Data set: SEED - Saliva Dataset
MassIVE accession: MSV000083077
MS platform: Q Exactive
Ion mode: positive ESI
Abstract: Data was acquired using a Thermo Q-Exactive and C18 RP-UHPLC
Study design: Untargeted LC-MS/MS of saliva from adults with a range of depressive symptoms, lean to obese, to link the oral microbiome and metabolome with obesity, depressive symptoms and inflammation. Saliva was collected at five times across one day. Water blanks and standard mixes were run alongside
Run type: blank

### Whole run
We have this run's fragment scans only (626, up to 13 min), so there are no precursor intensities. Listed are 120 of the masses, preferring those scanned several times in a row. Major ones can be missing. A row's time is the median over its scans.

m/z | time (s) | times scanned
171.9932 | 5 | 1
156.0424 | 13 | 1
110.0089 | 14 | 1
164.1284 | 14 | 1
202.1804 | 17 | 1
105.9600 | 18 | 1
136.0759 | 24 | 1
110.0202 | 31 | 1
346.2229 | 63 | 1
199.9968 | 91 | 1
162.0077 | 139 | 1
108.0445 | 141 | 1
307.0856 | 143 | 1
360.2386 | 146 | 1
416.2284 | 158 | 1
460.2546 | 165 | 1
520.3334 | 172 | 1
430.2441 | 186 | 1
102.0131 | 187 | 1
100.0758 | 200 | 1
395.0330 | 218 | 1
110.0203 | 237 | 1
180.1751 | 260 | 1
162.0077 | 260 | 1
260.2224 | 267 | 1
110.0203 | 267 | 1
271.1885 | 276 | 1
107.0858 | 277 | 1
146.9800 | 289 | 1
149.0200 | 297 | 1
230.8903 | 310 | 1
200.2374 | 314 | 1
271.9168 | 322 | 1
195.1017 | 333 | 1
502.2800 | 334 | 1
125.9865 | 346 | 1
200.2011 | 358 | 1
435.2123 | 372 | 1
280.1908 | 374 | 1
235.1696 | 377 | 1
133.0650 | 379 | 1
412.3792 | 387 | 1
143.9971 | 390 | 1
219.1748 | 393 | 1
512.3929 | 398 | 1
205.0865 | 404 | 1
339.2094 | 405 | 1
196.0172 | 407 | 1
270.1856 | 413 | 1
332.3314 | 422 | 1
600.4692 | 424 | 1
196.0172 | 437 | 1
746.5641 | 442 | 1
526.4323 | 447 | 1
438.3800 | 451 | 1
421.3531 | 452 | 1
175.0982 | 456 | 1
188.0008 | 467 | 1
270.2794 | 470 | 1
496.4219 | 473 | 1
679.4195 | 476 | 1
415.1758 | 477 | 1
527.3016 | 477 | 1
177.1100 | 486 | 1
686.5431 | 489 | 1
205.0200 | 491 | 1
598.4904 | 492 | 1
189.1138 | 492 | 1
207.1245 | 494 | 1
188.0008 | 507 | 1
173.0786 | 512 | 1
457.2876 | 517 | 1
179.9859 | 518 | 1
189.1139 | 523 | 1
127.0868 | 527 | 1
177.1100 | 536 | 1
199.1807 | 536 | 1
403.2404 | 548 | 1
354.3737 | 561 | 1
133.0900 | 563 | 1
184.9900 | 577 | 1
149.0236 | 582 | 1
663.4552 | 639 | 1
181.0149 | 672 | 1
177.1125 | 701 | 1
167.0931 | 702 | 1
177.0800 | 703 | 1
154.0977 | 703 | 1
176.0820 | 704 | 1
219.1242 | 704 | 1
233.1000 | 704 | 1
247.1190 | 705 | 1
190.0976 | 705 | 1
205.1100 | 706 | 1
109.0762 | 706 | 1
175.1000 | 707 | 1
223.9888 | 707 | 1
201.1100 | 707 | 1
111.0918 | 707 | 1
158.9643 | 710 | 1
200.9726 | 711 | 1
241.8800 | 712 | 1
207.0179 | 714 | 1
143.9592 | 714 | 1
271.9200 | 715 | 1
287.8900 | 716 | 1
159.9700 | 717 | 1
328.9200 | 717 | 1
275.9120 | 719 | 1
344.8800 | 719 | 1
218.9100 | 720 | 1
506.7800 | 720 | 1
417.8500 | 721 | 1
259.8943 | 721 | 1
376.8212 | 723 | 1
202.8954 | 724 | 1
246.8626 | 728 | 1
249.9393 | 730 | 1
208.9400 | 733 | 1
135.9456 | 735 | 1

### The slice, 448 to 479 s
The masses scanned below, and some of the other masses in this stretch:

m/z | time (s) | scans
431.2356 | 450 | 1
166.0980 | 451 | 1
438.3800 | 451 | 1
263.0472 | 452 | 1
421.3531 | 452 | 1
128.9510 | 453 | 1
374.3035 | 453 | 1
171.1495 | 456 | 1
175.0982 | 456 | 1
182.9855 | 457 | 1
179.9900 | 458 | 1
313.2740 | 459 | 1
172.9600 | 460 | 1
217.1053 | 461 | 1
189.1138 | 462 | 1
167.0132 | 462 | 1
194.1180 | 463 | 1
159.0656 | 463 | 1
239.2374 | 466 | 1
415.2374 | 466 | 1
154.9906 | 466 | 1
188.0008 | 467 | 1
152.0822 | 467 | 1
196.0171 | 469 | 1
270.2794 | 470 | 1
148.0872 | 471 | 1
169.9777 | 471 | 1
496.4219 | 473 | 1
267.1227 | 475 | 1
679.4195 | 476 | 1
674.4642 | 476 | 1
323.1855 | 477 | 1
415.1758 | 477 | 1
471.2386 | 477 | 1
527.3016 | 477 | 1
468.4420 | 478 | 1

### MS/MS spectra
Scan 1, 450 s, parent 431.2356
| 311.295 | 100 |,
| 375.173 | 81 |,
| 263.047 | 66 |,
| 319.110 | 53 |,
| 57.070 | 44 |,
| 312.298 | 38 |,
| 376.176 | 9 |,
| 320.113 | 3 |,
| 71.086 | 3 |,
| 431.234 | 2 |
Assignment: Ion formula probably C25H36O4P+. This scan alone may not settle the call.
Peaks:
- 431.234 precursor
- 375.173 C21H28O4P+ (loss of C4H8)
- 319.110 C17H20O4P+
- 263.047 C13H12O4P+
- 57.070 C4H9+

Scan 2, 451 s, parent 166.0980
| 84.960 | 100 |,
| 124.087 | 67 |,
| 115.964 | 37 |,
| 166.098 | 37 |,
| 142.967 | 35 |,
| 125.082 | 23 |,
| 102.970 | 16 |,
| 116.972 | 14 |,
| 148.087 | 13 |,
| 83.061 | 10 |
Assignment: Ion formula probably C8H12N3O+. Much of the strong signal is not assigned to this ion.

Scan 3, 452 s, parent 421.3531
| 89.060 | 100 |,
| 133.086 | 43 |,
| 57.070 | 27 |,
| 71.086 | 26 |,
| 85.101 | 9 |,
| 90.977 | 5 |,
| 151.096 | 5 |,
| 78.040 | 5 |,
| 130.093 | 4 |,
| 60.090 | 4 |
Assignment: Tentatively 2-[2-[2-[2-(2-tridecoxyethoxy)ethoxy]ethoxy]ethoxy]ethanol, CCCCCCCCCCCCCOCCOCCOCCOCCOCCO or a related isomer (C23H48O6, [M+H]+). Likely class: Organooxygen compounds.
Peaks:
- 151.096 C6H15O4+
- 85.101 C6H13+
- 71.086 C5H11+
- 57.070 C4H9+

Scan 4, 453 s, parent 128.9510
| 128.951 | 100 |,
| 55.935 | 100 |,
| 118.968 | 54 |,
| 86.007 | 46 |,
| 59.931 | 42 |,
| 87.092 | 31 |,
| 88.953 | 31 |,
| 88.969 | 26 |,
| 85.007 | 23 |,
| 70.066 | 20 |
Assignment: Reads as inorganic or metal-containing ion. This scan alone may not settle the call.

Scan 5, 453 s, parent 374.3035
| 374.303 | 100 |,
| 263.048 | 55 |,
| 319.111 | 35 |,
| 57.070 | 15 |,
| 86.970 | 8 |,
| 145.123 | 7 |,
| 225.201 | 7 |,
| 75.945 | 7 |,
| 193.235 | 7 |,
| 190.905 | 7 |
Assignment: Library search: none. No confident formula. Low-mass fragments fit 145.123 C8H17O2+, 57.070 C4H9+.

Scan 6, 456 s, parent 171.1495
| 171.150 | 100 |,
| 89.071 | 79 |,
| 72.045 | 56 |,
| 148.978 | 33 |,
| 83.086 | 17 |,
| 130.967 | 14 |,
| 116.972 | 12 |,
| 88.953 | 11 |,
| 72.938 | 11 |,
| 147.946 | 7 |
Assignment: Tentatively 3-Cyclohexyl-1,1-dimethylurea, CN(C)C(=O)NC1CCCCC1 (C9H18N2O, [M+H]+). This scan alone may not settle the call.
Peaks:
- 171.150 precursor
- 89.071 C3H9N2O+ (loss of C6H10)
- 83.086 C6H11+ (loss of C3H8N2O)
- 72.045 C3H6NO+ (loss of C6H13N)
Ranked candidates for C9H18N2O [M+H]+:
- 3-Cyclohexyl-1,1-dimethylurea, CN(C)C(=O)NC1CCCCC1: 0.69
- none of these: 0.31

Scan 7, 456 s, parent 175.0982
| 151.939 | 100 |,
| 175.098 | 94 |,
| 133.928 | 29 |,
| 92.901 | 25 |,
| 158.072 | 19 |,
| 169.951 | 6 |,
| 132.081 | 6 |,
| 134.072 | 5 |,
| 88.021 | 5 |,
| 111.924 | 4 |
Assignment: Ion formula probably C9H11N4+. The call may need more than this one scan.

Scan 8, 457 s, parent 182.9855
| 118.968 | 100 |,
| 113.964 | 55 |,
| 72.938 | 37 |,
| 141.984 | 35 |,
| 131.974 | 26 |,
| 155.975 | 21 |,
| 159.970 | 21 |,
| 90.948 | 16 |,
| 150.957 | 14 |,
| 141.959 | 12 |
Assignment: Reads as inorganic or metal-containing ion.

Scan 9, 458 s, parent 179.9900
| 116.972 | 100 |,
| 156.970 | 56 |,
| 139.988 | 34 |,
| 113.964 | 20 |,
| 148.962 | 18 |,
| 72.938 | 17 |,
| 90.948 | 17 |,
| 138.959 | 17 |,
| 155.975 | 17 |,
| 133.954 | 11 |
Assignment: Reads as inorganic or metal-containing ion.

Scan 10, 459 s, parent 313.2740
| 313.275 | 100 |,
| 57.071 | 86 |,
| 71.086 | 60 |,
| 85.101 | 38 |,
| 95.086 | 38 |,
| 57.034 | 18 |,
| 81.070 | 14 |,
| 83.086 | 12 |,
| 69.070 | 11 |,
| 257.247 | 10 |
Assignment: Probably MG 16:0, C19H38O4, as [M+H-H2O]+.
Peaks:
- 313.275 precursor
- 257.247 C16H33O2+ (loss of C3H4O)
- 95.086 C7H11+
- 85.101 C6H13+
- 83.086 C6H11+
- 81.070 C6H9+
- 71.086 C5H11+
- 69.070 C5H9+
- 57.071 C4H9+
- 57.034 C3H5O+

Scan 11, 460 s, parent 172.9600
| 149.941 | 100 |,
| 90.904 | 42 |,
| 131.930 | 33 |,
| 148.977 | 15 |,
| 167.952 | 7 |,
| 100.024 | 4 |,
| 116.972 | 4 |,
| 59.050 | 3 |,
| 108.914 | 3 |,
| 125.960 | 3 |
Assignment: Reads as inorganic or metal-containing ion.

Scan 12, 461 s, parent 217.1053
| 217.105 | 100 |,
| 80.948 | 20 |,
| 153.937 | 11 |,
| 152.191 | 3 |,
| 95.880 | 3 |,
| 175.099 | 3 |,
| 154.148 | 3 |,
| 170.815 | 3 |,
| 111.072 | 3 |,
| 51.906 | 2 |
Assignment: Reads as inorganic or metal-containing ion. This scan alone may not settle the call.

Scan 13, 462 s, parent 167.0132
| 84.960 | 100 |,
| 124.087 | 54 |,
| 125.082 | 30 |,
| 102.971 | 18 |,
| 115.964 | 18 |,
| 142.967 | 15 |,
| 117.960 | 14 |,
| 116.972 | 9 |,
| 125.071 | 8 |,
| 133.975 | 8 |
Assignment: Reads as inorganic or metal-containing ion.

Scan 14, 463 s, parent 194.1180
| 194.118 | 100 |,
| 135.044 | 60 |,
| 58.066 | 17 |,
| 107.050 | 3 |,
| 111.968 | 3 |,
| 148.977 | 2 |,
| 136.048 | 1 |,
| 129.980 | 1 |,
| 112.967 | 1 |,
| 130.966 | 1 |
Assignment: Tentatively (4-carboxyphenyl)methyl-trimethylazanium, C[N+](C)(C)Cc1ccc(C(=O)O)cc1 (C11H16NO2, [M]+).
Peaks:
- 194.118 precursor
- 135.044 C8H7O2+ (loss of C3H9N)
- 107.050 C7H7O+ (loss of C4H9NO)
- 58.066 C3H8N+
Ranked candidates for C11H16NO2 [M]+:
- (4-carboxyphenyl)methyl-trimethylazanium, C[N+](C)(C)Cc1ccc(C(=O)O)cc1: 0.58
- (3-carboxyphenyl)methyl-trimethylazanium, C[N+](C)(C)Cc1cccc(C(=O)O)c1: 0.06
- none of these: 0.36

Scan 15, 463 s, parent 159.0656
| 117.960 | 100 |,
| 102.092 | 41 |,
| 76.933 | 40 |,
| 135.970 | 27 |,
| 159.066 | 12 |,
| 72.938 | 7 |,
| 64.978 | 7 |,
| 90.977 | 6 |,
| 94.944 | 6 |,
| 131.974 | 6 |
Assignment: Reads as inorganic or metal-containing ion. This scan alone may not settle the call.

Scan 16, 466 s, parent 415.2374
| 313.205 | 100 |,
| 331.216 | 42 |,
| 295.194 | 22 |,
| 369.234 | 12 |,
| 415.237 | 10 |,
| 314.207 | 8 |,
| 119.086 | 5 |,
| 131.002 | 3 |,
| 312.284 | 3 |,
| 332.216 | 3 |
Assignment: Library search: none. Tentative formulas, best first: C19H35N4O4S+, score 0.19. Low-mass fragments fit 119.086 C9H11+.

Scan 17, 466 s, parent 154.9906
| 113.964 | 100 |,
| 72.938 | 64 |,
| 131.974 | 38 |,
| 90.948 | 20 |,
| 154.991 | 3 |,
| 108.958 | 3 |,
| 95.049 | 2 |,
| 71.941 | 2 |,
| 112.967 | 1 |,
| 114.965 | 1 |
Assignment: Reads as inorganic or metal-containing ion.

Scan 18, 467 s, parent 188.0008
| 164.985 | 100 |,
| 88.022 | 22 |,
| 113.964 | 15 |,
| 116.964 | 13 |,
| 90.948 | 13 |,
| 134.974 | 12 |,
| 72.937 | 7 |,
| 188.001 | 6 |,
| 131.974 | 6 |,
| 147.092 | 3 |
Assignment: Reads as inorganic or metal-containing ion.

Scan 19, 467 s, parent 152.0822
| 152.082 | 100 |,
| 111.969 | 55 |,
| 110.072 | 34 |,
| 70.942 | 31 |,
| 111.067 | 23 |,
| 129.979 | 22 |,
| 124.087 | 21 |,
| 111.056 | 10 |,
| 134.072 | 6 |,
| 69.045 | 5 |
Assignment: Ion formula probably C7H10N3O+. This scan alone may not settle the call.

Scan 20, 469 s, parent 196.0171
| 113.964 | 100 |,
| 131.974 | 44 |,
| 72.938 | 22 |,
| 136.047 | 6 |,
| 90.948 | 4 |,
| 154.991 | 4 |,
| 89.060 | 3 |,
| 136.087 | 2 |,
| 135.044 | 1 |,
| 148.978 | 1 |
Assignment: Reads as inorganic or metal-containing ion.

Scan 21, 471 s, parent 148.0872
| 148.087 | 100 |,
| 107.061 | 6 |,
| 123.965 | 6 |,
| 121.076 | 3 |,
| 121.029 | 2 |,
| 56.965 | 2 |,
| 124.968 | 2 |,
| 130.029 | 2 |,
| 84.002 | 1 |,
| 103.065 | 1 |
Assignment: Ion formula C8H10N3+; adduct and structure open. This scan alone may not settle the call.

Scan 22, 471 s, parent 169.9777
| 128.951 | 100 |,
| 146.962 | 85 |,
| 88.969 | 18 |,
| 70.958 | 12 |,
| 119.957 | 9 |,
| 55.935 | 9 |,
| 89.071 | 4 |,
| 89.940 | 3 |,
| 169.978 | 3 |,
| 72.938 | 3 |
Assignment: Reads as inorganic or metal-containing ion.

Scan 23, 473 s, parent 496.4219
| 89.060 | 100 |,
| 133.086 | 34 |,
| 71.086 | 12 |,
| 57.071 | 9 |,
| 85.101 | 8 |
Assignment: Tentatively 3,6,9,12,15,18-Hexaoxadotriacontan-1-ol, CCCCCCCCCCCCCCOCCOCCOCCOCCOCCOCCO or a related isomer (C26H54O7, [M+NH4]+). Likely class: Organooxygen compounds.
Peaks:
- 85.101 C6H13+
- 71.086 C5H11+
- 57.071 C4H9+

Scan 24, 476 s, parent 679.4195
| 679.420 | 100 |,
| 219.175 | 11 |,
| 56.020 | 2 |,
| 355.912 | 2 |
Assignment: Ion formula probably C39H60NaO8+.
Peaks:
- 679.420 precursor
- 219.175 C15H23O+
Ranked candidates for C39H60O8 [M+Na]+:
- CC(C)(C)c1cc(CCC(=O)OCC(CO)(CO)COC(=O)CCc2cc(C(C)(C)C)c(O)c(C(C)(C)C)c2)cc(C(C)(C)C)c1O: 0.43
- none of these: 0.57

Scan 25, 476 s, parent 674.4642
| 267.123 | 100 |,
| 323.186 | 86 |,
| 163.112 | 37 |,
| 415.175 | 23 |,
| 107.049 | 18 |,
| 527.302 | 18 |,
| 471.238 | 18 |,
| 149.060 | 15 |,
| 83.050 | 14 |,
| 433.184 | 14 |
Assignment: Likely CC(C)(C)c1cc(CCC(=O)OCC(CO)(CO)COC(=O)CCc2cc(C(C)(C)C)c(O)c(C(C)(C)C)c2)cc(C(C)(C)C)c1O (C39H60O8, [M+NH4]+). Likely class: Benzene and substituted derivatives.
Peaks:
- 323.186 C18H27O5+
- 267.123 C14H19O5+
- 163.112 C11H15O+
- 149.060 C9H9O2+
- 107.049 C7H7O+ hydroxybenzyl
- 83.050 C5H7O+
Ranked candidates for C39H60O8 [M+NH4]+:
- CC(C)(C)c1cc(CCC(=O)OCC(CO)(CO)COC(=O)CCc2cc(C(C)(C)C)c(O)c(C(C)(C)C)c2)cc(C(C)(C)C)c1O: 0.77
- none of these: 0.23

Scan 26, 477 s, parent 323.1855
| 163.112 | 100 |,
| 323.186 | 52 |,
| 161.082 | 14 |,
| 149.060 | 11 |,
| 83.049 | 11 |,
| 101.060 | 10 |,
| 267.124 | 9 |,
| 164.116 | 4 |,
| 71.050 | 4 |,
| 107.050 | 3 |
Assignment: Ion formula probably C18H27O5+.
Peaks:
- 323.186 precursor
- 267.124 C14H19O5+ (loss of C4H8)
- 163.112 C11H15O+
- 161.082 C7H13O4+
- 149.060 C9H9O2+
- 101.060 C5H9O2+
- 83.049 C5H7O+
Ranked candidates for C18H26O5 [M+H]+:
- CC(C)(C)c1cc(CCC(=O)OCC2(CO)COC2)ccc1O (in silico): 0.14
- none of these: 0.86

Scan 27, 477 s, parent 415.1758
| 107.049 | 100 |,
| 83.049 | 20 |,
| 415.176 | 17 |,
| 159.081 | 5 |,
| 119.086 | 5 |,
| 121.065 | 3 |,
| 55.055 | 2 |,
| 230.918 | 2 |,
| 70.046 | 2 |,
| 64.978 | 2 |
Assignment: Ion formula probably C23H27O7+. Another ion of the same compound would help confirm this.
Peaks:
- 415.176 precursor
- 159.081 C11H11O+
- 119.086 C9H11+
- 107.049 C7H7O+
- 83.049 C5H7O+

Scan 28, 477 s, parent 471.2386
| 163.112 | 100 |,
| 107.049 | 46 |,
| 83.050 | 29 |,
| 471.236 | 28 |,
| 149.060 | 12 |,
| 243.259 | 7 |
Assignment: Ion formula probably C27H35O7+.
Peaks:
- 471.236 precursor
- 163.112 C11H15O+
- 149.060 C9H9O2+
- 107.049 C7H7O+
- 83.050 C5H7O+

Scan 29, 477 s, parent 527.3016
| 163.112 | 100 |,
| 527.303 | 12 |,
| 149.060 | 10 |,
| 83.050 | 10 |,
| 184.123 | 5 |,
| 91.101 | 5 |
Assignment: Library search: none. Tentative formulas, best first: C31H43O7+, score 0.69. Assuming C31H43O7+: assigned product ions: 163.112 C11H15O+, 149.060 C9H9O2+, 83.050 C5H7O+.

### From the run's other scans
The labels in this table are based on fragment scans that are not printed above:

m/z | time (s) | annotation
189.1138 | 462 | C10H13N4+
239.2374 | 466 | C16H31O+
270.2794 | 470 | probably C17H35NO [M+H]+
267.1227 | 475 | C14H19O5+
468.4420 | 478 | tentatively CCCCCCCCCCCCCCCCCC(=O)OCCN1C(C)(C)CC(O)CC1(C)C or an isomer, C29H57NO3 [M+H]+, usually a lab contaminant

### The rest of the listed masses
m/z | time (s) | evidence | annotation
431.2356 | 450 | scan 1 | tentatively C25H36O4P+
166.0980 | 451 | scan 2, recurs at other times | tentatively C8H12N3O+ (the spectrum may be mixed) (perhaps background, or a peak's tail)
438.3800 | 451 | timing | probably [M+NH4]+ of the molecule that gives 421.3531 (C23H48O6), usually a lab contaminant
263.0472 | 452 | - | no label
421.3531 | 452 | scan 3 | tentatively 2-[2-[2-[2-(2-tridecoxyethoxy)ethoxy]ethoxy]ethoxy]ethanol or an isomer, C23H48O6 [M+H]+, usually a lab contaminant
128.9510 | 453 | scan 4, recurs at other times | probably an inorganic or metal-containing ion (perhaps background, or a peak's tail)
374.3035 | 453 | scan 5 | no label
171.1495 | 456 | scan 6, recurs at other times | tentatively 3-Cyclohexyl-1,1-dimethylurea, C9H18N2O [M+H]+ (perhaps background, or a peak's tail)
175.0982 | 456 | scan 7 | tentatively C9H11N4+
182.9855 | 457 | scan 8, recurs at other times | probably an inorganic or metal-containing ion (perhaps background, or a peak's tail)
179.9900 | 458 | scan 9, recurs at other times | probably an inorganic or metal-containing ion (perhaps background, or a peak's tail)
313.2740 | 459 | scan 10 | likely MG 16:0, C19H38O4 [M+H-H2O]+
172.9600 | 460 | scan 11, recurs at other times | probably an inorganic or metal-containing ion (perhaps background, or a peak's tail)
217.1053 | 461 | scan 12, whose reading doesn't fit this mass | no label
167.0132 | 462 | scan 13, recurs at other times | probably an inorganic or metal-containing ion (perhaps background, or a peak's tail)
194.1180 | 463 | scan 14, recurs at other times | tentatively (4-carboxyphenyl)methyl-trimethylazanium, C11H16NO2 [M]+, usually a lab contaminant (perhaps background, or a peak's tail)
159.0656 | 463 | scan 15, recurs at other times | probably an inorganic or metal-containing ion (perhaps background, or a peak's tail)
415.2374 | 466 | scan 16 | no label
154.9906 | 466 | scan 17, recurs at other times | probably an inorganic or metal-containing ion (perhaps background, or a peak's tail)
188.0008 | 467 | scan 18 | probably an inorganic or metal-containing ion
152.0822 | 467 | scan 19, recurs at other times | tentatively C7H10N3O+ (perhaps background, or a peak's tail)
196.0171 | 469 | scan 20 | probably an inorganic or metal-containing ion
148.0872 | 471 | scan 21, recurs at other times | probably C8H10N3+ (perhaps background, or a peak's tail)
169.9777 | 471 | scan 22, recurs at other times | probably an inorganic or metal-containing ion (perhaps background, or a peak's tail)
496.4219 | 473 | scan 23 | tentatively 3,6,9,12,15,18-Hexaoxadotriacontan-1-ol or an isomer, C26H54O7 [M+NH4]+, usually a lab contaminant
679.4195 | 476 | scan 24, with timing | probably [M+Na]+ of the molecule that gives 674.4642 (C39H60O8), usually a lab contaminant
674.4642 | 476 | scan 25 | likely CC(C)(C)c1cc(CCC(=O)OCC(CO)(CO)COC(=O)CCc2cc(C(C)(C)C)c(O)c(C(C)(C)C)c2)cc(C(C)(C)C)c1O, C39H60O8 [M+NH4]+, usually a lab contaminant
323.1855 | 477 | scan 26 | tentatively C18H27O5+
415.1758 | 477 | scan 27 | tentatively C23H27O7+
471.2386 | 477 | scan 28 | tentatively C27H35O7+
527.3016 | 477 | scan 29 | no label

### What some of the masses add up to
- At 452 s, 2 masses probably come from one molecule, tentatively 2-[2-[2-[2-(2-tridecoxyethoxy)ethoxy]ethoxy]ethoxy]ethanol or an isomer (C23H48O6), usually a lab contaminant: 421.3531 [M+H]+ and 438.3800 [M+NH4]+.
- At 476 s, 2 masses probably come from one molecule, likely CC(C)(C)c1cc(CCC(=O)OCC(CO)(CO)COC(=O)CCc2cc(C(C)(C)C)c(O)c(C(C)(C)C)c2)cc(C(C)(C)C)c1O (C39H60O8), usually a lab contaminant: 674.4642 [M+NH4]+ and 679.4195 [M+Na]+.